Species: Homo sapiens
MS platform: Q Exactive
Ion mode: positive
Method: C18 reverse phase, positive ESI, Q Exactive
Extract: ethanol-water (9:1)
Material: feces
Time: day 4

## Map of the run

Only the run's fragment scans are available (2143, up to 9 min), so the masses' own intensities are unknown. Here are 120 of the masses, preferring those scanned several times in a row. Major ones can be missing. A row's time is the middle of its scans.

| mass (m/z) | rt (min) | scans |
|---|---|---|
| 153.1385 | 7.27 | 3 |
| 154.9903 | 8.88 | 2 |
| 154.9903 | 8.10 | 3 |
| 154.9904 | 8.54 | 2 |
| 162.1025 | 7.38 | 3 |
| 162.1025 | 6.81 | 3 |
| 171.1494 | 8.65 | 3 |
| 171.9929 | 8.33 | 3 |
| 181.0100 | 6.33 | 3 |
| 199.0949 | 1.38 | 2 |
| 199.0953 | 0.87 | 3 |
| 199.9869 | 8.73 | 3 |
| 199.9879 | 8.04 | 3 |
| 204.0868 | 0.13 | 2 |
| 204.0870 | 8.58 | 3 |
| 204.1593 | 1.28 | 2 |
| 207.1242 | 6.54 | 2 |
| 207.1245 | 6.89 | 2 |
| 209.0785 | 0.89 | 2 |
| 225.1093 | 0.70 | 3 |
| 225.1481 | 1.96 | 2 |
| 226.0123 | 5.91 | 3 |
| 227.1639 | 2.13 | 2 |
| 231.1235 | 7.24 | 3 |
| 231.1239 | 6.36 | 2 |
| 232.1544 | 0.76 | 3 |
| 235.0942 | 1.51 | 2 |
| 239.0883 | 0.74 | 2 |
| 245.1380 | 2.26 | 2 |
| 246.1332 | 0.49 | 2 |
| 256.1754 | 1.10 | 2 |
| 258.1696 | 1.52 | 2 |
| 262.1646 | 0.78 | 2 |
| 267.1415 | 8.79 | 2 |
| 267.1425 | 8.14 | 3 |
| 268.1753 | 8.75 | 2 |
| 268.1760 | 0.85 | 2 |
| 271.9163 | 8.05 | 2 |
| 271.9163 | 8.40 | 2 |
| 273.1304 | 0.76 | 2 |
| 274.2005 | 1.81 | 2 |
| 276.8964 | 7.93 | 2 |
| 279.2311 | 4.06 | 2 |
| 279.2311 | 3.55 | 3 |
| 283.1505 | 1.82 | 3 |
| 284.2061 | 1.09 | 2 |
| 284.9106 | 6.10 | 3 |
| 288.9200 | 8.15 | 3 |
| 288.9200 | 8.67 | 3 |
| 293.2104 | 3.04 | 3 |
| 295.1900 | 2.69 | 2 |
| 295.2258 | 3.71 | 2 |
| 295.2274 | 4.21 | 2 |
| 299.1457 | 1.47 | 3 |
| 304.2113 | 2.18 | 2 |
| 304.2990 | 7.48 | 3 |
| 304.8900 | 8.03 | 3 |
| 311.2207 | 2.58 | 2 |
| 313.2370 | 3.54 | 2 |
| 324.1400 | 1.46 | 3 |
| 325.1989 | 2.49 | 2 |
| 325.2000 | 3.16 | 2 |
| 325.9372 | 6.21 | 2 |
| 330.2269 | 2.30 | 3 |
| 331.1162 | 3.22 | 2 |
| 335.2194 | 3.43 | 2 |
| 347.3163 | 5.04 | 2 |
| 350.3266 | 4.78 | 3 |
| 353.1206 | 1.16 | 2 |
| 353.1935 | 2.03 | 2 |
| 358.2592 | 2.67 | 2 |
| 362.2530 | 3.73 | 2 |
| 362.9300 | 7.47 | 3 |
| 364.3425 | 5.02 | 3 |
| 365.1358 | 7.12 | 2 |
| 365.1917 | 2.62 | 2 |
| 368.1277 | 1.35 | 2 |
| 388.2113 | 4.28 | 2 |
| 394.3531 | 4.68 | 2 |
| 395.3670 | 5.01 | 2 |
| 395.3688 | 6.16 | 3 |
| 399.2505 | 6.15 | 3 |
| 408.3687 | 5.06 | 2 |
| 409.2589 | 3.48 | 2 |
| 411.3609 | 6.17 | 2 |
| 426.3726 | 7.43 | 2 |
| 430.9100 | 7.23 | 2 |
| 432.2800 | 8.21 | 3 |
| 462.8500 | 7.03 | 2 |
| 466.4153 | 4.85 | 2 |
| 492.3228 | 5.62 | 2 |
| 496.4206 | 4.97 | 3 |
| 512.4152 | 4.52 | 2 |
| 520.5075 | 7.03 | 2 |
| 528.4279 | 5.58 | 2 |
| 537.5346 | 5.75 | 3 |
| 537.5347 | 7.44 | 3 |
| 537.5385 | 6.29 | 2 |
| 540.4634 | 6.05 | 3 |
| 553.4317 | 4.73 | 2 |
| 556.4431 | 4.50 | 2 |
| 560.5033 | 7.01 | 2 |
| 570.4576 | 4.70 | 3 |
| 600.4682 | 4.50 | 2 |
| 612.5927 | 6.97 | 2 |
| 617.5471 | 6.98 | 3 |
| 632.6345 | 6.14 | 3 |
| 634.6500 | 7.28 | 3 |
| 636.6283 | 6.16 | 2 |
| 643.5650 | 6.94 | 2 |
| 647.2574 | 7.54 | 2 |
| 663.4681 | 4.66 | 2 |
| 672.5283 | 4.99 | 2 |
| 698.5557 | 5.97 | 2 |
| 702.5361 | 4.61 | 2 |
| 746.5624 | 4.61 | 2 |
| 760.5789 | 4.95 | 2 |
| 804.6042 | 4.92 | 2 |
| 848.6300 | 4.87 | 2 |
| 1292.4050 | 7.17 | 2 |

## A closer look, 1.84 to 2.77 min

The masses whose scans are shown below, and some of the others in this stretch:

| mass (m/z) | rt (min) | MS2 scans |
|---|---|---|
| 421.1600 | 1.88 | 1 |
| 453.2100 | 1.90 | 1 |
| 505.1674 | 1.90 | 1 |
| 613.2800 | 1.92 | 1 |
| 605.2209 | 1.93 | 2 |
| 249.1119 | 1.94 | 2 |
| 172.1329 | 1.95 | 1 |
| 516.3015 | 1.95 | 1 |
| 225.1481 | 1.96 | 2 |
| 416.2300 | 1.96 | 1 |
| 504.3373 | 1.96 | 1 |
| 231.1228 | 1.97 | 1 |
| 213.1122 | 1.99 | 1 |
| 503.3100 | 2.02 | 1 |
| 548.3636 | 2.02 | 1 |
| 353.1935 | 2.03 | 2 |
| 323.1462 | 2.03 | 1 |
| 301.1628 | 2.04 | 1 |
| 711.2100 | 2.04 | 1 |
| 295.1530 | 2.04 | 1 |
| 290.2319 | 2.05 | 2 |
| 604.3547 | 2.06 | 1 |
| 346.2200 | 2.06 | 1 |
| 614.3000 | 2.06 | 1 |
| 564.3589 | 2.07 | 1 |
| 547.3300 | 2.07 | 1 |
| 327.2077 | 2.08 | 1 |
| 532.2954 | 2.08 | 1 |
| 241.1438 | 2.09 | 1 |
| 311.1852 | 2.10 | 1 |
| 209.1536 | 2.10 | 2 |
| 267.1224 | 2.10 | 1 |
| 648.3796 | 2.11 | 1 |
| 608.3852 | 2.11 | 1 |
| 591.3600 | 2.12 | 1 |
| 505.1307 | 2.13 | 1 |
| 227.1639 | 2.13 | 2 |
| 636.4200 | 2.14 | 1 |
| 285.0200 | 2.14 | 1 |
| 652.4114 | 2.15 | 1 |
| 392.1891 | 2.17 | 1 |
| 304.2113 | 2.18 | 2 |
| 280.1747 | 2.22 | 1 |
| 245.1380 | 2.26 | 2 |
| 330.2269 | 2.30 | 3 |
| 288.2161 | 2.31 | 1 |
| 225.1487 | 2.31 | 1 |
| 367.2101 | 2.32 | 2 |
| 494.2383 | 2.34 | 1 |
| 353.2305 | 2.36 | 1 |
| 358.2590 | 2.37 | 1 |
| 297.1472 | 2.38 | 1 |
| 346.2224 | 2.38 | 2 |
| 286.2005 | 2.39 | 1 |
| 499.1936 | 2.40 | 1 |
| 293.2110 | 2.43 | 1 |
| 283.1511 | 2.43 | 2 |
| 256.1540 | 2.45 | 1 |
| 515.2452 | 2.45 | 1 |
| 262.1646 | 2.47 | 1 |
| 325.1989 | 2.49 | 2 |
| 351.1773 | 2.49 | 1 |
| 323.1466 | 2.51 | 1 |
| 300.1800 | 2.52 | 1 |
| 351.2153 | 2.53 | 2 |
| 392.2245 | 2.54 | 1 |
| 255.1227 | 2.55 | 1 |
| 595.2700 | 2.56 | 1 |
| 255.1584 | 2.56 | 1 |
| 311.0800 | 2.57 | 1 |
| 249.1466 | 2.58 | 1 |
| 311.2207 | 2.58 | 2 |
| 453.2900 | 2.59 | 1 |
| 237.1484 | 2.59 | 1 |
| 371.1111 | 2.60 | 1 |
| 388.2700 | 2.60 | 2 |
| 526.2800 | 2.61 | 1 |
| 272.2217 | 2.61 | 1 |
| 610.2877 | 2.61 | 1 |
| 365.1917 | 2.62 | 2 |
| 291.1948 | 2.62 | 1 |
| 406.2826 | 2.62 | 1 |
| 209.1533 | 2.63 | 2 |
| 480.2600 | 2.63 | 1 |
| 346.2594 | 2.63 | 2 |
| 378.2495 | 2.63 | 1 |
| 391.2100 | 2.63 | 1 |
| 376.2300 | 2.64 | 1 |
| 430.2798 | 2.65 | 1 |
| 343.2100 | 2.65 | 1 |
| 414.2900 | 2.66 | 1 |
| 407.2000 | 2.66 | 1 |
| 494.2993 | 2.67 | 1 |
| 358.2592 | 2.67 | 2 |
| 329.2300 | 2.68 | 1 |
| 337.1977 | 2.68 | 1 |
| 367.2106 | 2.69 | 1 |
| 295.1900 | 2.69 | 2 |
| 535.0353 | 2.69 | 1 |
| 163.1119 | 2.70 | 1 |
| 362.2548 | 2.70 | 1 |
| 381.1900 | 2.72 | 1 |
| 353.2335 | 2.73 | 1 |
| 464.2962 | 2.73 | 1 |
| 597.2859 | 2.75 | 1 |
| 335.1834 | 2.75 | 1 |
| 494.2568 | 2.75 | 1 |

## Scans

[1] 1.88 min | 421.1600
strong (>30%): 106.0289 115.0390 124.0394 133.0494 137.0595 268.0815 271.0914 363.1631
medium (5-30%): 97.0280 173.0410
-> By mass alone: 115.0390 C5H7O3+. No confident formula. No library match.

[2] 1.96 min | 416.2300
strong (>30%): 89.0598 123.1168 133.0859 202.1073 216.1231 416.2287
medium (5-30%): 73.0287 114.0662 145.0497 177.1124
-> Likely formula C20H33NO8 ([M+H]+, ion C20H34NO8+). Estimated probability 0.91.
Peak formulas, by exact mass:
  m/z 73.0287 C3H5O2+
  m/z 89.0598 C4H9O2+
  m/z 123.1168 C9H15+
  m/z 133.0859 C6H13O3+
  m/z 145.0497 C6H9O4+
  m/z 177.1124 C8H17O4+
  m/z 202.1073 C9H16NO4+
  m/z 216.1231 C10H18NO4+
  m/z 416.2287 C20H34NO8+ precursor

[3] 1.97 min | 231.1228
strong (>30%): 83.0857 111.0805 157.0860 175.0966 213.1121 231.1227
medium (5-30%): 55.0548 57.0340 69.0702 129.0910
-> Likely formula C11H18O5 ([M+H]+, ion C11H19O5+). Estimated probability 0.89.
Chance of each structure for C11H18O5 [M+H]+:
  8-(oxiran-2-ylmethoxy)-8-oxooctanoic acid, O=C(O)CCCCCCC(=O)OCC1CO1 (28%)
  none of these (72%)
Peak formulas, by exact mass:
  m/z 55.0548 C4H7+ loss of C7H12O5
  m/z 57.0340 C3H5O+ loss of C8H14O4
  m/z 69.0702 C5H9+ loss of C6H10O5
  m/z 83.0857 C6H11+ loss of C5H8O5
  m/z 111.0805 C7H11O+ loss of C4H8O4
  m/z 129.0910 C7H13O2+ loss of C4H6O3
  m/z 157.0860 C8H13O3+ loss of C3H6O2
  m/z 175.0966 C8H15O4+ loss of C3H4O
  m/z 213.1121 C11H17O4+ loss of H2O
  m/z 231.1227 C11H19O5+ precursor

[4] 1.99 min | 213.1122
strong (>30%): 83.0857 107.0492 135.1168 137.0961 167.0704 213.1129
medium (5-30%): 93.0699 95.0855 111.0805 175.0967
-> Composition C11H17O4+; not identified further. Estimated probability 1.00.
Peak formulas, by exact mass:
  m/z 83.0857 C6H11+ loss of C5H6O4
  m/z 93.0699 C7H9+ loss of C4H8O4
  m/z 95.0855 C7H11+ loss of C4H6O4
  m/z 107.0492 C7H7O+ loss of C4H10O3
  m/z 111.0805 C7H11O+ loss of C4H6O3
  m/z 135.1168 C10H15+ loss of CH2O4
  m/z 137.0961 C9H13O+ loss of C2H4O3
  m/z 167.0704 C9H11O3+ loss of C2H6O
  m/z 175.0967 C8H15O4+ loss of C3H2
  m/z 213.1129 C11H17O4+ precursor

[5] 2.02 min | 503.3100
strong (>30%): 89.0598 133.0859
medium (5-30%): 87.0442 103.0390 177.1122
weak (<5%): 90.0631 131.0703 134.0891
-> undecaethylene glycol, OCCOCCOCCOCCOCCOCCOCCOCCOCCOCCOCCO; C22H46O12, [M+H]+. No standard was run. Estimated probability 0.97. Class: Organooxygen compounds.
Chance of each structure for C22H46O12 [M+H]+:
  undecaethylene glycol, OCCOCCOCCOCCOCCOCCOCCOCCOCCOCCOCCO (97%)
  none of these (3%)
Peak formulas, by exact mass:
  m/z 87.0442 C4H7O2+
  m/z 89.0598 C4H9O2+ (*CCOCCO)
  m/z 103.0390 C4H7O3+
  m/z 133.0859 C6H13O3+ (*CCOCCOCCO)
  m/z 177.1122 C8H17O4+ (*CCOCCOCCOCCO)

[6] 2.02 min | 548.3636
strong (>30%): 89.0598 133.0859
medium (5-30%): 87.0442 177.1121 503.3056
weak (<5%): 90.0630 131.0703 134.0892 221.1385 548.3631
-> Likely formula C24H50O12 ([M+NH4]+, ion C24H54NO12+). Estimated probability 0.95. Class: Organooxygen compounds.
Chance of each structure for C24H50O12 [M+NH4]+:
  CCOCCOCCOCCOCCOCCOCCOCCOCCOCCOCCOCCO (in silico) (13%)
  none of these (87%)
Peak formulas, by exact mass:
  m/z 87.0442 C4H7O2+
  m/z 89.0598 C4H9O2+
  m/z 133.0859 C6H13O3+
  m/z 177.1121 C8H17O4+
  m/z 503.3056 C22H47O12+ loss of C2H7N
  m/z 548.3631 C24H54NO12+ precursor

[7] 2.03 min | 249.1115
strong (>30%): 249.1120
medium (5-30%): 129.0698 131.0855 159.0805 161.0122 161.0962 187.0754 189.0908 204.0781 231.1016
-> Composition C14H17O4+; not identified further. Estimated probability 1.00.
Peak formulas, by exact mass:
  m/z 129.0698 C10H9+ loss of C4H8O4
  m/z 131.0855 C10H11+ loss of C4H6O4
  m/z 159.0805 C11H11O+ loss of C3H6O3
  m/z 161.0962 C11H13O+ loss of C3H4O3
  m/z 187.0754 C12H11O2+ loss of C2H6O2
  m/z 189.0908 C12H13O2+ loss of C2H4O2
  m/z 204.0781 C12H12O3+•
  m/z 231.1016 C14H15O3+ loss of H2O
  m/z 249.1120 C14H17O4+ precursor

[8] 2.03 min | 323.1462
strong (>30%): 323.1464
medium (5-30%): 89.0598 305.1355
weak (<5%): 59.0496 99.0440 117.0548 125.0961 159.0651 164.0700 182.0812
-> Likely formula C15H24O6 ([M+Na]+, ion C15H24NaO6+). Estimated probability 0.92.
Peak formulas, by exact mass:
  m/z 59.0496 C3H7O+
  m/z 89.0598 C4H9O2+
  m/z 99.0440 C5H7O2+
  m/z 117.0548 C5H9O3+
  m/z 125.0961 C8H13O+ loss of C7H11NaO5
  m/z 159.0651 C7H11O4+ loss of C8H13NaO2
  m/z 305.1355 C15H22NaO5+ loss of H2O
  m/z 323.1464 C15H24NaO6+ precursor

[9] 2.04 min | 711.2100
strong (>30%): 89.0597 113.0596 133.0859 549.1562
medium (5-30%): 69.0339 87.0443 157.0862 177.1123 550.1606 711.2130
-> Likely formula C30H40O18 ([M+Na]+, ion C30H40NaO18+). Estimated probability 0.94. Class: Tannins.
Chance of each structure for C30H40O18 [M+Na]+:
  COc1cc(OC2OC(COC(=O)c3cc(OC)c(OC4OC(CO)C(O)C(O)C4O)c(OC)c3)C(O)C(O)C2O)cc(OC)c1OC (in silico) (7%)
  COc1cc(C(=O)OCC2OC(Oc3c(OC)cc(CO)cc3OC)C(O)C(O)C2O)cc(OC)c1OC1OC(CO)C(O)C(O)C1O (in silico) (7%)
  none of these (86%)
Peak formulas, by exact mass:
  m/z 69.0339 C4H5O+
  m/z 87.0443 C4H7O2+
  m/z 89.0597 C4H9O2+
  m/z 113.0596 C6H9O2+
  m/z 133.0859 C6H13O3+
  m/z 157.0862 C8H13O3+
  m/z 177.1123 C8H17O4+
  m/z 549.1562 C24H30NaO13+ loss of C6H10O5
  m/z 711.2130 C30H40NaO18+ precursor

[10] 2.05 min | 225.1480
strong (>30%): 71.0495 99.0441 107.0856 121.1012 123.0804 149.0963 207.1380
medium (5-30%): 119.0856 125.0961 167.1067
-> Likely formula C13H20O3 ([M+H]+, ion C13H21O3+). Estimated probability 0.94.
Peak formulas, by exact mass:
  m/z 71.0495 C4H7O+ loss of C9H14O2
  m/z 99.0441 C5H7O2+ loss of C8H14O
  m/z 107.0856 C8H11+ loss of C5H10O3
  m/z 119.0856 C9H11+ loss of C4H10O3
  m/z 121.1012 C9H13+ loss of C4H8O3
  m/z 123.0804 C8H11O+ loss of C5H10O2
  m/z 125.0961 C8H13O+ loss of C5H8O2
  m/z 149.0963 C10H13O+ loss of C3H8O2
  m/z 167.1067 C10H15O2+ loss of C3H6O
  m/z 207.1380 C13H19O2+ loss of H2O

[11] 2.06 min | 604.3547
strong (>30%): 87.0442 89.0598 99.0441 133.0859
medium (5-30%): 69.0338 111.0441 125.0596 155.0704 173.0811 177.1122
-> Likely formula C26H50O14 ([M+NH4]+, ion C26H54NO14+). Estimated probability 0.96.
Peak formulas, by exact mass:
  m/z 69.0338 C4H5O+
  m/z 87.0442 C4H7O2+
  m/z 89.0598 C4H9O2+
  m/z 99.0441 C5H7O2+
  m/z 111.0441 C6H7O2+
  m/z 125.0596 C7H9O2+
  m/z 133.0859 C6H13O3+
  m/z 155.0704 C8H11O3+
  m/z 173.0811 C8H13O4+
  m/z 177.1122 C8H17O4+

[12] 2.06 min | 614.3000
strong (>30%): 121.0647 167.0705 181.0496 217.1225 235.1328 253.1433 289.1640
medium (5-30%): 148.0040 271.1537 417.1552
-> Composition C26H48NO15+; not identified further. Estimated probability 0.97.
Peak formulas, by exact mass:
  m/z 121.0647 C8H9O+
  m/z 167.0705 C9H11O3+
  m/z 181.0496 C9H9O4+
  m/z 217.1225 C14H17O2+
  m/z 235.1328 C14H19O3+
  m/z 253.1433 C14H21O4+
  m/z 271.1537 C14H23O5+
  m/z 289.1640 C14H25O6+

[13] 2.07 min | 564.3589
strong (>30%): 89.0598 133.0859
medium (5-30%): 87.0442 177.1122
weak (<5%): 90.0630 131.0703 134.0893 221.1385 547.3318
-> [M+NH4]+ of dodecaethylene glycol (C24H50O13); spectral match. OCCOCCOCCOCCOCCOCCOCCOCCOCCOCCOCCOCCO Regioisomers cannot be ruled out by MS2. Class: Organooxygen compounds.
Peak formulas, by exact mass:
  m/z 87.0442 C4H7O2+
  m/z 89.0598 C4H9O2+ (*CCOCCO)
  m/z 131.0703 C6H11O3+
  m/z 133.0859 C6H13O3+ (*CCOCCOCCO)
  m/z 177.1122 C8H17O4+ (*CCOCCOCCOCCO)
  m/z 221.1385 C10H21O5+ (*CCOCCOCCOCCOCCO)
  m/z 547.3318 C24H51O13+ loss of NH3

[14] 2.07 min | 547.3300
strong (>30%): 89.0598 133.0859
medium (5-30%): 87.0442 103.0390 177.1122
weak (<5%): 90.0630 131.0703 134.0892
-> Elutes with scan 13, and the two masses fit one molecule, C24H50O13, as [M+NH4]+ there and [M+H]+ here. Likely dodecaethylene glycol, OCCOCCOCCOCCOCCOCCOCCOCCOCCOCCOCCOCCO (C24H50O13, [M+H]+). Estimated probability 0.83. Class: Organooxygen compounds.
Chance of each structure for C24H50O13 [M+H]+:
  dodecaethylene glycol, OCCOCCOCCOCCOCCOCCOCCOCCOCCOCCOCCOCCO (83%)
  none of these (17%)
Peak formulas, by exact mass:
  m/z 87.0442 C4H7O2+
  m/z 89.0598 C4H9O2+ (*CCOCCO)
  m/z 103.0390 C4H7O3+
  m/z 133.0859 C6H13O3+ (*CCOCCOCCO)
  m/z 177.1122 C8H17O4+ (*CCOCCOCCOCCO)

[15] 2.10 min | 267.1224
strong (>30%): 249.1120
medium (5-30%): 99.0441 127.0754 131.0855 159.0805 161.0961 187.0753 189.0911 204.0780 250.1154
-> Likely formula C14H18O5 ([M+H]+, ion C14H19O5+). Estimated probability 0.92.
Peak formulas, by exact mass:
  m/z 99.0441 C5H7O2+ loss of C9H12O3
  m/z 127.0754 C7H11O2+ loss of C7H8O3
  m/z 131.0855 C10H11+ loss of C4H8O5
  m/z 159.0805 C11H11O+ loss of C3H8O4
  m/z 161.0961 C11H13O+ loss of C3H6O4
  m/z 187.0753 C12H11O2+
  m/z 189.0911 C12H13O2+ loss of C2H6O3
  m/z 249.1120 C14H17O4+ loss of H2O

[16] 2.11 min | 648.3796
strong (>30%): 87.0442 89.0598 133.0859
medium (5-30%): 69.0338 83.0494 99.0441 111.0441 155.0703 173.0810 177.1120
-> Likely formula C28H54O15 ([M+NH4]+, ion C28H58NO15+). Estimated probability 0.96.
Chance of each structure for C28H54O15 [M+NH4]+:
  OCCOCCOCCOCCOCCOCCOC1COC2C(OCCOCCOCCOCCOCCO)COC12 (in silico) (14%)
  none of these (86%)
Peak formulas, by exact mass:
  m/z 69.0338 C4H5O+
  m/z 83.0494 C5H7O+
  m/z 87.0442 C4H7O2+
  m/z 89.0598 C4H9O2+
  m/z 99.0441 C5H7O2+
  m/z 111.0441 C6H7O2+
  m/z 133.0859 C6H13O3+
  m/z 155.0703 C8H11O3+
  m/z 173.0810 C8H13O4+
  m/z 177.1120 C8H17O4+

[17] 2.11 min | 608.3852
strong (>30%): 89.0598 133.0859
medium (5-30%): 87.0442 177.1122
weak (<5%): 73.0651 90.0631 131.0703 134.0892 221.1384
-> C26H54O14, [M+NH4]+: HO-PEG13-OH or an isomer (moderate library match). OCCOCCOCCOCCOCCOCCOCCOCCOCCOCCOCCOCCOCCO.
Peak formulas, by exact mass:
  m/z 73.0651 C4H9O+
  m/z 87.0442 C4H7O2+
  m/z 89.0598 C4H9O2+
  m/z 133.0859 C6H13O3+
  m/z 177.1122 C8H17O4+
  m/z 221.1384 C10H21O5+

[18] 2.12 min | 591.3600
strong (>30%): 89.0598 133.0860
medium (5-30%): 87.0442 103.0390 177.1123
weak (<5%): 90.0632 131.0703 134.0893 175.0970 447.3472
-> Comes out with scan 17, and together they fit one molecule, C26H54O14, as [M+NH4]+ there and [M+H]+ here. Tentative: HO-PEG13-OH (C26H54O14, [M+H]+), O(CCOCCOCCOCCOCCO)CCOCCOCCOCCOCCOCCOCCOCCO, or a close isomer.
Peak formulas, by exact mass:
  m/z 87.0442 C4H7O2+
  m/z 89.0598 C4H9O2+
  m/z 131.0703 C6H11O3+
  m/z 133.0860 C6H13O3+
  m/z 175.0970 C8H15O4+
  m/z 177.1123 C8H17O4+

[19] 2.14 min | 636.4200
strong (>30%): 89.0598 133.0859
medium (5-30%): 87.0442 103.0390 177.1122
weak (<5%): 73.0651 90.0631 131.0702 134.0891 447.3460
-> Likely formula C28H58O14 ([M+NH4]+, ion C28H62NO14+). Estimated probability 0.94. Class: Organooxygen compounds.
Chance of each structure for C28H58O14 [M+NH4]+:
  CCOCCOCCOCCOCCOCCOCCOCCOCCOCCOCCOCCOCCOCCO (19%)
  OCCOCCOCCOCCOCCOCCOCCCCOCCOCCOCCOCCOCCOCCO (in silico) (13%)
  none of these (68%)
Peak formulas, by exact mass:
  m/z 87.0442 C4H7O2+
  m/z 89.0598 C4H9O2+
  m/z 103.0390 C4H7O3+
  m/z 133.0859 C6H13O3+
  m/z 177.1122 C8H17O4+

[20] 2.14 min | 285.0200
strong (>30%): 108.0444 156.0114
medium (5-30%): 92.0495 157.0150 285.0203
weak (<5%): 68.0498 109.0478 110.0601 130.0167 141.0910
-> [M+H]+, C10H9ClN4O2S, Nc1ccc(S(=O)(=O)Nc2ccc(Cl)nn2)cc1, Sulfachloropyridazine [level 2] The isomer Sulfaclozine (Nc1ccc(S(=O)(=O)Nc2cncc(Cl)n2)cc1) fits about as well. Belongs to Benzenoids > Benzene and substituted derivatives.
Peak formulas, by exact mass:
  m/z 68.0498 C4H6N+
  m/z 92.0495 C6H6N+ loss of C4H4ClN3O2S
  m/z 108.0444 C6H6NO+ loss of C4H4ClN3OS
  m/z 110.0601 C6H8NO+ loss of C4H2ClN3OS
  m/z 130.0167 C4H5ClN3+ loss of C6H5NO2S
  m/z 156.0114 C6H6NO2S+ loss of C4H4ClN3
  m/z 285.0203 C10H10ClN4O2S+ precursor

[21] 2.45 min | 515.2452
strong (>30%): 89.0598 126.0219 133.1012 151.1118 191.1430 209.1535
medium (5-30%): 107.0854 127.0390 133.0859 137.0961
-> Likely formula C25H38O11 ([M+H]+, ion C25H39O11+). Estimated probability 0.88.
Chance of each structure for C25H38O11 [M+H]+:
  CC1=CC(=O)CC(C)(C)C1C=CC(C)OC1OC(CO)C(O)C(OC(=O)CC(C)(O)CC(=O)O)C1O (in silico) (11%)
  CC1=CC(=O)CC(C)(C)C1C=CC(C)OC1OC(COC(=O)CC(C)(O)CC(=O)O)C(O)C(O)C1O (in silico) (3%)
  none of these (86%)
Peak formulas, by exact mass:
  m/z 89.0598 C4H9O2+
  m/z 107.0854 C8H11+
  m/z 127.0390 C6H7O3+
  m/z 133.0859 C6H13O3+
  m/z 133.1012 C10H13+
  m/z 137.0961 C9H13O+
  m/z 151.1118 C10H15O+
  m/z 191.1430 C13H19O+
  m/z 209.1535 C13H21O2+

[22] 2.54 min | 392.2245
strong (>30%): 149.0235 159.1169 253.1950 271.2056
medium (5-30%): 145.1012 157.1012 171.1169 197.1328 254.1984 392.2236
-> Best ion formula, uncertain: C22H34NO3S+. Estimated probability 0.81.
Peak formulas, by exact mass:
  m/z 145.1012 C11H13+
  m/z 149.0235 C8H5O3+
  m/z 157.1012 C12H13+
  m/z 159.1169 C12H15+
  m/z 171.1169 C13H15+
  m/z 197.1328 C15H17+ loss of C7H17NO3S
  m/z 253.1950 C19H25+ loss of C3H9NO3S
  m/z 271.2056 C19H27O+ loss of C3H7NO2S
  m/z 392.2236 C22H34NO3S+ precursor

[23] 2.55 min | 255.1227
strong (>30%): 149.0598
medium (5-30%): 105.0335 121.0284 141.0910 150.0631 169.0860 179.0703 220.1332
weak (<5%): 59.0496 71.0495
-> Tentatively 2-[2-(2-hydroxyethoxy)ethoxy]ethyl benzoate, O=C(OCCOCCOCCO)c1ccccc1 (C13H18O5, [M+H]+). Estimated probability 0.61. Class: Benzene and substituted derivatives.
Chance of each structure for C13H18O5 [M+H]+:
  2-[2-(2-hydroxyethoxy)ethoxy]ethyl benzoate, O=C(OCCOCCOCCO)c1ccccc1 (61%)
  none of these (39%)
Peak formulas, by exact mass:
  m/z 59.0496 C3H7O+ loss of C10H12O4
  m/z 71.0495 C4H7O+ loss of C9H12O4
  m/z 105.0335 C7H5O+ loss of C6H14O4
  m/z 121.0284 C7H5O2+ loss of C6H14O3
  m/z 141.0910 C8H13O2+ loss of C5H6O3
  m/z 149.0598 C9H9O2+ loss of C4H10O3
  m/z 169.0860 C9H13O3+ loss of C4H6O2
  m/z 179.0703 C10H11O3+ loss of C3H8O2

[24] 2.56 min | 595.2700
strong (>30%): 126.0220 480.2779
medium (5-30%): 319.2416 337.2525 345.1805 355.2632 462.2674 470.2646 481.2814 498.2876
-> Best ion formula, uncertain: C26H47N2O9S2+. This ion alone may not settle the call. Estimated probability 0.68.
Peak formulas, by exact mass:
  m/z 126.0220 C2H8NO3S+
  m/z 355.2632 C24H35O2+
  m/z 462.2674 C22H40NO9+ loss of C4H7NS2
  m/z 498.2876 C26H44NO6S+ loss of H3NO3S

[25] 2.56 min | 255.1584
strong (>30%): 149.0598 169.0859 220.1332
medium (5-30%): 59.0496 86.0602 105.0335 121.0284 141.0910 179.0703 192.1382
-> Likely formula C14H22O4 ([M+H]+, ion C14H23O4+). Much of the strong signal is not assigned to this ion.

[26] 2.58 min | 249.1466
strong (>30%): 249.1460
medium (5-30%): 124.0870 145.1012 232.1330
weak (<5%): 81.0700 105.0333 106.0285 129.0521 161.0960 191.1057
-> Likely formula C13H22O3 ([M+Na]+, ion C13H22NaO3+). A better scan would help confirm this. Estimated probability 0.72.
Peak formulas, by exact mass:
  m/z 81.0700 C6H9+ loss of C7H13NaO3
  m/z 105.0333 C7H5O+
  m/z 129.0521 C4H10NaO3+ loss of C9H12
  m/z 145.1012 C11H13+
  m/z 161.0960 C11H13O+
  m/z 249.1460 C13H22NaO3+ precursor

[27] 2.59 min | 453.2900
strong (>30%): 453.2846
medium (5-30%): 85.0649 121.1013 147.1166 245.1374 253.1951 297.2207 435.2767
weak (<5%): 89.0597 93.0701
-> By mass alone: 147.1166 C11H15+, 121.1013 C9H13+, 93.0701 C7H9+, 89.0597 C4H9O2+. No confident formula. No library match.

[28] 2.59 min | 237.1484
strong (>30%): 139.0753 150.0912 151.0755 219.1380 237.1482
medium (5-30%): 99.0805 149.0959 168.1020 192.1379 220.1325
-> Appears at about the same time as scan 25, and together they fit one molecule, C14H22O4, as [M+H]+ there and [M+H-H2O]+ here. The ion is then C14H21O3+.
Peak formulas, by exact mass:
  m/z 99.0805 C6H11O+ loss of C8H10O2
  m/z 139.0753 C8H11O2+ loss of C6H10O
  m/z 149.0959 C10H13O+ loss of C4H8O2
  m/z 151.0755 C9H11O2+ loss of C5H10O
  m/z 219.1380 C14H19O2+ loss of H2O
  m/z 237.1482 C14H21O3+ precursor

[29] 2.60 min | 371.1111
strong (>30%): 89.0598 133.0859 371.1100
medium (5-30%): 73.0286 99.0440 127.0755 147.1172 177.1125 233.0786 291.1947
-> Likely formula C18H20O7 ([M+Na]+, ion C18H20NaO7+). A better scan would help confirm this. Estimated probability 0.84.
Peak formulas, by exact mass:
  m/z 73.0286 C3H5O2+
  m/z 89.0598 C4H9O2+
  m/z 99.0440 C5H7O2+
  m/z 127.0755 C7H11O2+
  m/z 133.0859 C6H13O3+
  m/z 147.1172 C11H15+
  m/z 233.0786 C11H14NaO4+ loss of C7H6O3
  m/z 371.1100 C18H20NaO7+ precursor

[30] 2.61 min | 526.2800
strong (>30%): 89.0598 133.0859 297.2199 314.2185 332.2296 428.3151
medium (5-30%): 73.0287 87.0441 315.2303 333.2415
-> By mass alone: 89.0598 C4H9O2+, 87.0441 C4H7O2+, 73.0287 C3H5O2+. No confident formula. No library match.

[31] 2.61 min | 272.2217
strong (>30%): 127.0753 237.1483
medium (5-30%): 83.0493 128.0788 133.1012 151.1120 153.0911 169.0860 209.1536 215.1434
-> Likely formula C15H26O3 ([M+NH4]+, ion C15H30NO3+). Estimated probability 0.81.
Peak formulas, by exact mass:
  m/z 83.0493 C5H7O+ loss of C10H23NO2
  m/z 127.0753 C7H11O2+ loss of C8H19NO
  m/z 133.1012 C10H13+
  m/z 209.1536 C13H21O2+

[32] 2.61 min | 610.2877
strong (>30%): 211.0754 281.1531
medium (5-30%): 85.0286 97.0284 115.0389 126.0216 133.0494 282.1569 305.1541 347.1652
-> [M+NH4]+ of C30H40O12; a weak lead is Aceroside III, OCC1(O)COC(OCC2OC(OC3CCCCc4ccc(O)c(c4)Oc4ccc(cc4)CC3)C(O)C(O)C2O)C1O or something close to it. Estimated probability 0.52.
Chance of each structure for C30H40O12 [M+NH4]+:
  Aceroside III, OCC1(O)COC(OCC2OC(OC3CCCCc4ccc(O)c(c4)Oc4ccc(cc4)CC3)C(O)C(O)C2O)C1O (34%)
  OCC1(O)COC(OCC2OC(OC3CCCCc4ccc(O)c(c4)Oc4cccc(c4)CC3)C(O)C(O)C2O)C1O (13%)
  none of these (53%)
Peak formulas, by exact mass:
  m/z 85.0286 C4H5O2+
  m/z 97.0284 C5H5O2+
  m/z 115.0389 C5H7O3+
  m/z 133.0494 C5H9O4+
  m/z 211.0754 C14H11O2+
  m/z 281.1531 C19H21O2+
  m/z 305.1541 C21H21O2+

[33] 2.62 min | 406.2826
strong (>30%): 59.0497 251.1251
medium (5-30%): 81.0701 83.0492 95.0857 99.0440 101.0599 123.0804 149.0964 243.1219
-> Best ion formula, uncertain: C20H40NO7+. A better scan would help confirm this. Estimated probability 0.65.
Peak formulas, by exact mass:
  m/z 59.0497 C3H7O+
  m/z 81.0701 C6H9+
  m/z 83.0492 C5H7O+
  m/z 95.0857 C7H11+
  m/z 99.0440 C5H7O2+
  m/z 101.0599 C5H9O2+
  m/z 123.0804 C8H11O+
  m/z 149.0964 C10H13O+

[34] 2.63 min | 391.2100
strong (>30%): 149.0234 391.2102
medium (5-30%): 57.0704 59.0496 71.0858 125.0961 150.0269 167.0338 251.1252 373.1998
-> Best ion formula, uncertain: C20H32NaO6+. Estimated probability 0.67.
Peak formulas, by exact mass:
  m/z 57.0704 C4H9+
  m/z 59.0496 C3H7O+
  m/z 71.0858 C5H11+
  m/z 125.0961 C8H13O+
  m/z 149.0234 C8H5O3+
  m/z 167.0338 C8H7O4+
  m/z 251.1252 C12H20NaO4+ loss of C8H12O2
  m/z 373.1998 C20H30NaO5+ loss of H2O
  m/z 391.2102 C20H32NaO6+ precursor

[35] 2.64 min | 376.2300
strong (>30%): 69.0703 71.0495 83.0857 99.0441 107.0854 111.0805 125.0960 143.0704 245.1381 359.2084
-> By mass alone: 107.0854 C8H11+, 83.0857 C6H11+, 71.0495 C4H7O+, 69.0703 C5H9+. No confident formula. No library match.

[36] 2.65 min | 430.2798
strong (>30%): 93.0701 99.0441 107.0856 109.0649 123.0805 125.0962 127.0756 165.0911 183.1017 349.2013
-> Composition C22H40NO7+; not identified further. A better scan would help confirm this. Estimated probability 0.97.
Peak formulas, by exact mass:
  m/z 93.0701 C7H9+
  m/z 99.0441 C5H7O2+
  m/z 107.0856 C8H11+
  m/z 109.0649 C7H9O+
  m/z 123.0805 C8H11O+
  m/z 125.0962 C8H13O+
  m/z 127.0756 C7H11O2+
  m/z 165.0911 C10H13O2+
  m/z 183.1017 C10H15O3+
  m/z 349.2013 C20H29O5+

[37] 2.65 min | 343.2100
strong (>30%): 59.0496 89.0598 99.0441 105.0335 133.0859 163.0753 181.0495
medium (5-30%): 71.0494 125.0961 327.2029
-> Likely formula C18H30O6 ([M+H]+, ion C18H31O6+). Estimated probability 0.84.
Peak formulas, by exact mass:
  m/z 59.0496 C3H7O+
  m/z 71.0494 C4H7O+
  m/z 89.0598 C4H9O2+
  m/z 99.0441 C5H7O2+
  m/z 105.0335 C7H5O+
  m/z 125.0961 C8H13O+
  m/z 133.0859 C6H13O3+
  m/z 163.0753 C10H11O2+
  m/z 181.0495 C9H9O4+

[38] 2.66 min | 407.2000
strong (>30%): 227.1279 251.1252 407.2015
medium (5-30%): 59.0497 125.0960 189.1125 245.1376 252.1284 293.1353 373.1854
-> By mass alone: 59.0497 C3H7O+. Tentative formulas, best first: C17H31N2O9+, score 0.13. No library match.

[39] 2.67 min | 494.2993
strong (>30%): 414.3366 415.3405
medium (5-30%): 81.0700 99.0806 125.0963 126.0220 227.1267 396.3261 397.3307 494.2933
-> By mass alone: 125.0963 C8H13O+, 99.0806 C6H11O+, 81.0700 C6H9+. No confident formula. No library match.

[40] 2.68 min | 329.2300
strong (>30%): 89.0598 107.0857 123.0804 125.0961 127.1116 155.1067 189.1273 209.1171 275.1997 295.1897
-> Likely formula C18H32O5 ([M+H]+, ion C18H33O5+). Estimated probability 0.83.
Peak formulas, by exact mass:
  m/z 107.0857 C8H11+
  m/z 123.0804 C8H11O+
  m/z 125.0961 C8H13O+
  m/z 127.1116 C8H15O+
  m/z 155.1067 C9H15O2+ loss of C9H18O3
  m/z 275.1997 C18H27O2+ loss of 3 H2O
  m/z 295.1897 C17H27O4+

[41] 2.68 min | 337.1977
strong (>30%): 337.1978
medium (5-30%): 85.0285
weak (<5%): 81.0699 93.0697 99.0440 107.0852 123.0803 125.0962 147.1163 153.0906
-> By mass alone: 147.1163 C11H15+, 107.0852 C8H11+, 93.0697 C7H9+, 85.0285 C4H5O2+, 81.0699 C6H9+. Tentative formulas, best first: C14H29N2O7+, score 0.41; C17H30NaO5+, score 0.14. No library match.

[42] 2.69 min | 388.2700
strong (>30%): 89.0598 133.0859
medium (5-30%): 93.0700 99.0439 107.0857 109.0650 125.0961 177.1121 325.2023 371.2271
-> Likely formula C20H34O6 ([M+NH4]+, ion C20H38NO6+). Estimated probability 0.84.
Peak formulas, by exact mass:
  m/z 89.0598 C4H9O2+
  m/z 93.0700 C7H9+
  m/z 99.0439 C5H7O2+
  m/z 107.0857 C8H11+
  m/z 109.0650 C7H9O+
  m/z 125.0961 C8H13O+
  m/z 133.0859 C6H13O3+
  m/z 177.1121 C8H17O4+
  m/z 325.2023 C18H29O5+

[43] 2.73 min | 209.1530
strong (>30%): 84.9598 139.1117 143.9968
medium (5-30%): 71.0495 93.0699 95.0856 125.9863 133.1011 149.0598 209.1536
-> Likely formula C13H20O2 ([M+H]+, ion C13H21O2+). Estimated probability 0.75.
Peak formulas, by exact mass:
  m/z 71.0495 C4H7O+ loss of C9H14O
  m/z 93.0699 C7H9+ loss of C6H12O2
  m/z 95.0856 C7H11+ loss of C6H10O2
  m/z 133.1011 C10H13+ loss of C3H8O2
  m/z 139.1117 C9H15O+ loss of C4H6O
  m/z 209.1536 C13H21O2+ precursor

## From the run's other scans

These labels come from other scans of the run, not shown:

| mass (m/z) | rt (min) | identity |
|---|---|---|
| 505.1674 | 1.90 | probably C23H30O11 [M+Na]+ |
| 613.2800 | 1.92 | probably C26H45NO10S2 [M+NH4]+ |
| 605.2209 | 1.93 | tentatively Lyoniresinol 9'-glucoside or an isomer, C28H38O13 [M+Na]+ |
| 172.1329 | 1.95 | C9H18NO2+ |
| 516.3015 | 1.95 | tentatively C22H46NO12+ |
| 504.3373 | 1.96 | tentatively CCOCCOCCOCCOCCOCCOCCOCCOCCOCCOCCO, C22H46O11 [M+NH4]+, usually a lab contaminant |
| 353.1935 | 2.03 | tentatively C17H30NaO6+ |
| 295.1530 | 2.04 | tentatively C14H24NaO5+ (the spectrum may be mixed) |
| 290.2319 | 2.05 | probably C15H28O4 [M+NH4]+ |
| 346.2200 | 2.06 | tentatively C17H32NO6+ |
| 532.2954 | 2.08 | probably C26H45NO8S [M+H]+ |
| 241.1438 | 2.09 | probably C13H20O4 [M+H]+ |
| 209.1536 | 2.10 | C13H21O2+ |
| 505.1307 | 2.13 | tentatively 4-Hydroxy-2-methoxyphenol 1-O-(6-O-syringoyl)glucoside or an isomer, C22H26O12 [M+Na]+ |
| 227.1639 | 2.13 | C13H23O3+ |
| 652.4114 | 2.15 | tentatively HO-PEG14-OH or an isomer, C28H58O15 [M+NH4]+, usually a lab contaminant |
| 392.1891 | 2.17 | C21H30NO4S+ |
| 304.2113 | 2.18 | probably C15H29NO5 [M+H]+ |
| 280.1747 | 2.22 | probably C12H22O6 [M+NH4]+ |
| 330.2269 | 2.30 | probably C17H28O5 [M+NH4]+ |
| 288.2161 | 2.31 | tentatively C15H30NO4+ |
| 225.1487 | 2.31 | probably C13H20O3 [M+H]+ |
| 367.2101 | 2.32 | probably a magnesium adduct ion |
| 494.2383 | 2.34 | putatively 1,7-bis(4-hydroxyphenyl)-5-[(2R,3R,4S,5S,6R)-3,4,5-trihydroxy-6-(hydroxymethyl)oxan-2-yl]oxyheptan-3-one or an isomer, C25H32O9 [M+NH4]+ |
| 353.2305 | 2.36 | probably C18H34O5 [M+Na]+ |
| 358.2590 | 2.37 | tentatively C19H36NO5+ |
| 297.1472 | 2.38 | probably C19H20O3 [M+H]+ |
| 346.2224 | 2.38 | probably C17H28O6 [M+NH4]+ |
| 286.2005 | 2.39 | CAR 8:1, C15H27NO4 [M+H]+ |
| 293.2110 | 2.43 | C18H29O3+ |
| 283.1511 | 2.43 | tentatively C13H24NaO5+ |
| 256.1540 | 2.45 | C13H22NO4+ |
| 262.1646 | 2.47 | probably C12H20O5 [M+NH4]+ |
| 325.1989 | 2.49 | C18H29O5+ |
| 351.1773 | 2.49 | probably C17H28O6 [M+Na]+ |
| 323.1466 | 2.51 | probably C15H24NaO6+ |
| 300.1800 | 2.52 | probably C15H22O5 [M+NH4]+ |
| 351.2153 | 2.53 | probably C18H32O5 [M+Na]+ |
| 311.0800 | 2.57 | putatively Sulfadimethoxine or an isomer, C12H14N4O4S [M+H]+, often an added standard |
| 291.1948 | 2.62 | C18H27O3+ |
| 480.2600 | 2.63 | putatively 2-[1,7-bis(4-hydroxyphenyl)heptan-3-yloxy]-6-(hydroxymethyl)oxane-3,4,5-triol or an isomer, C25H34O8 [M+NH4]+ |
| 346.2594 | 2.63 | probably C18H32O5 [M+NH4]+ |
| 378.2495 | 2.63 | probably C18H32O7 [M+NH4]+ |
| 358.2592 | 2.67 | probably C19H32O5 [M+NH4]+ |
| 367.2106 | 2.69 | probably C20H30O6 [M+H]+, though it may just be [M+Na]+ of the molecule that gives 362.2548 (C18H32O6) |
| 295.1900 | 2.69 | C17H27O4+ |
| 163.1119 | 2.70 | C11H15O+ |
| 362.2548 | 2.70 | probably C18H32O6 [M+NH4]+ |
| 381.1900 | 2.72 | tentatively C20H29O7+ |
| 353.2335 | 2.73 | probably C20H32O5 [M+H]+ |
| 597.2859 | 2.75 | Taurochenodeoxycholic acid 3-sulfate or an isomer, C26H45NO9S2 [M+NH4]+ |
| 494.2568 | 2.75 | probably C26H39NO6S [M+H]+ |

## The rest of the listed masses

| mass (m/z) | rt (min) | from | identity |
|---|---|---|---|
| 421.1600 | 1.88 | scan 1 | unknown |
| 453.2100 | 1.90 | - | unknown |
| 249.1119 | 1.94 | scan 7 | C14H17O4+ |
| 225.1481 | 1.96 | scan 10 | probably C13H20O3 [M+H]+ |
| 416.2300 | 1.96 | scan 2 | probably C20H33NO8 [M+H]+ |
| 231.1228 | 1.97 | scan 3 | probably C11H18O5 [M+H]+ |
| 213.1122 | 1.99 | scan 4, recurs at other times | C11H17O4+ (perhaps background, or a peak's tail) |
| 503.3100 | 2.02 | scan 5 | undecaethylene glycol, C22H46O12 [M+H]+, usually a lab contaminant |
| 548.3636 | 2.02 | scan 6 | probably C24H50O12 [M+NH4]+, in a PEG-type series, so probably a contaminant |
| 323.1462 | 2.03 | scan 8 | probably C15H24O6 [M+Na]+ |
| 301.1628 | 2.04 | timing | probably [M+H]+ of the molecule that gives 323.1462 (C15H24O6) |
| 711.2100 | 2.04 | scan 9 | probably C30H40O18 [M+Na]+ |
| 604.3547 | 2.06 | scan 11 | probably C26H50O14 [M+NH4]+ |
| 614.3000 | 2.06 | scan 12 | C26H48NO15+ |
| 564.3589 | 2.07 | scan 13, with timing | probably [M+NH4]+ of the molecule that gives 547.3300 (likely dodecaethylene glycol), usually a lab contaminant |
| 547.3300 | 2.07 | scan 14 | likely dodecaethylene glycol, C24H50O13 [M+H]+, usually a lab contaminant |
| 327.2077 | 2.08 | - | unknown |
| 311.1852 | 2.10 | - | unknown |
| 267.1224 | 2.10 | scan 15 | probably C14H18O5 [M+H]+ |
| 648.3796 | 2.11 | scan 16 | probably C28H54O15 [M+NH4]+ |
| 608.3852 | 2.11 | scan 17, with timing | probably [M+NH4]+ of the molecule that gives 591.3600 (tentatively HO-PEG13-OH or an isomer), usually a lab contaminant |
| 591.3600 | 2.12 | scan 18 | tentatively HO-PEG13-OH or an isomer, C26H54O14 [M+H]+, usually a lab contaminant |
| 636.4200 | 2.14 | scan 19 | probably C28H58O14 [M+NH4]+, in a PEG-type series, so probably a contaminant |
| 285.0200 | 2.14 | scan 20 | putatively Sulfachloropyridazine or an isomer, C10H9ClN4O2S [M+H]+, often an added standard |
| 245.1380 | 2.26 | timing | probably [M+H-H2O]+ of the molecule that gives 280.1747 (C12H22O6) |
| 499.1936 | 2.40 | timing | probably [M+Na]+ of the molecule that gives 494.2383 (C25H32O9) |
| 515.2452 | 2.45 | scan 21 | probably C25H38O11 [M+H]+ |
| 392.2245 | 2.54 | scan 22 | tentatively C22H34NO3S+ |
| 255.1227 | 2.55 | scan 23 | tentatively 2-[2-(2-hydroxyethoxy)ethoxy]ethyl benzoate, C13H18O5 [M+H]+, usually a lab contaminant |
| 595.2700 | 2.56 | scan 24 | tentatively C26H47N2O9S2+ |
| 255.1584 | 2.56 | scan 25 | probably C14H22O4 [M+H]+ (the spectrum may be mixed) |
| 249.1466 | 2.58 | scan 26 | probably C13H22O3 [M+Na]+ |
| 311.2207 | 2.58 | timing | probably [M+H-H2O]+ of the molecule that gives 346.2594 (C18H32O5) |
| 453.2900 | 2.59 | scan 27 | unknown |
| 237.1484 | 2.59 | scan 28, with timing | probably [M+H-H2O]+ of the molecule that gives 255.1584 (C14H22O4) |
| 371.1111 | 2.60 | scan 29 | probably C18H20O7 [M+Na]+ |
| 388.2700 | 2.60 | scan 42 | probably C20H34O6 [M+NH4]+ |
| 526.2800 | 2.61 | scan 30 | unknown |
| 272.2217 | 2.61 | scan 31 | probably C15H26O3 [M+NH4]+ |
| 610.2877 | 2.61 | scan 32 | tentatively Aceroside III or an isomer, C30H40O12 [M+NH4]+ |
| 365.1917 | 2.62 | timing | probably [M+Na]+ of the molecule that gives 343.2100 (C18H30O6) |
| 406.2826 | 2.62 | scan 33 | tentatively C20H40NO7+ |
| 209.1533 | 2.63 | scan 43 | probably C13H20O2 [M+H]+ |
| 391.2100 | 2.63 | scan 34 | tentatively C20H32NaO6+ |
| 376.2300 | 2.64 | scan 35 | unknown |
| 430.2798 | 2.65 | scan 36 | probably C22H40NO7+ |
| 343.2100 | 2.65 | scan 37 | probably C18H30O6 [M+H]+ |
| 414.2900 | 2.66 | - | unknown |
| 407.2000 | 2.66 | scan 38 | unknown |
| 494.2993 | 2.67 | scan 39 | unknown |
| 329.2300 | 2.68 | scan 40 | probably C18H32O5 [M+H]+ |
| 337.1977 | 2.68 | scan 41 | unknown |
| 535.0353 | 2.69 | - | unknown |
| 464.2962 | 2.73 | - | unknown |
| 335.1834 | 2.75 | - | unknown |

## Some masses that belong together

- At 2.03 min, 2 masses probably come from one molecule, C15H24O6: 323.1462 [M+Na]+ and 301.1628 [M+H]+.
- At 2.07 min, 2 masses probably come from one molecule, likely dodecaethylene glycol (C24H50O13), usually a lab contaminant: 547.3300 [M+H]+ and 564.3589 [M+NH4]+.
- At 2.12 min, 2 masses probably come from one molecule, tentatively HO-PEG13-OH or an isomer (C26H54O14), usually a lab contaminant: 591.3600 [M+H]+ and 608.3852 [M+NH4]+.
- At 2.22 min, 2 masses probably come from one molecule, C12H22O6: 280.1747 [M+NH4]+ and 245.1380 [M+H-H2O]+.
- At 2.34 min, 2 masses probably come from one molecule, putatively 1,7-bis(4-hydroxyphenyl)-5-[(2R,3R,4S,5S,6R)-3,4,5-trihydroxy-6-(hydroxymethyl)oxan-2-yl]oxyheptan-3-one or an isomer (C25H32O9): 494.2383 [M+NH4]+ and 499.1936 [M+Na]+.
- At 2.56 min, 2 masses probably come from one molecule, C14H22O4: 255.1584 [M+H]+ and 237.1484 [M+H-H2O]+.
- At 2.63 min, 2 masses probably come from one molecule, C18H32O5: 346.2594 [M+NH4]+ and 311.2207 [M+H-H2O]+.
- At 2.65 min, 2 masses probably come from one molecule, C18H30O6: 343.2100 [M+H]+ and 365.1917 [M+Na]+.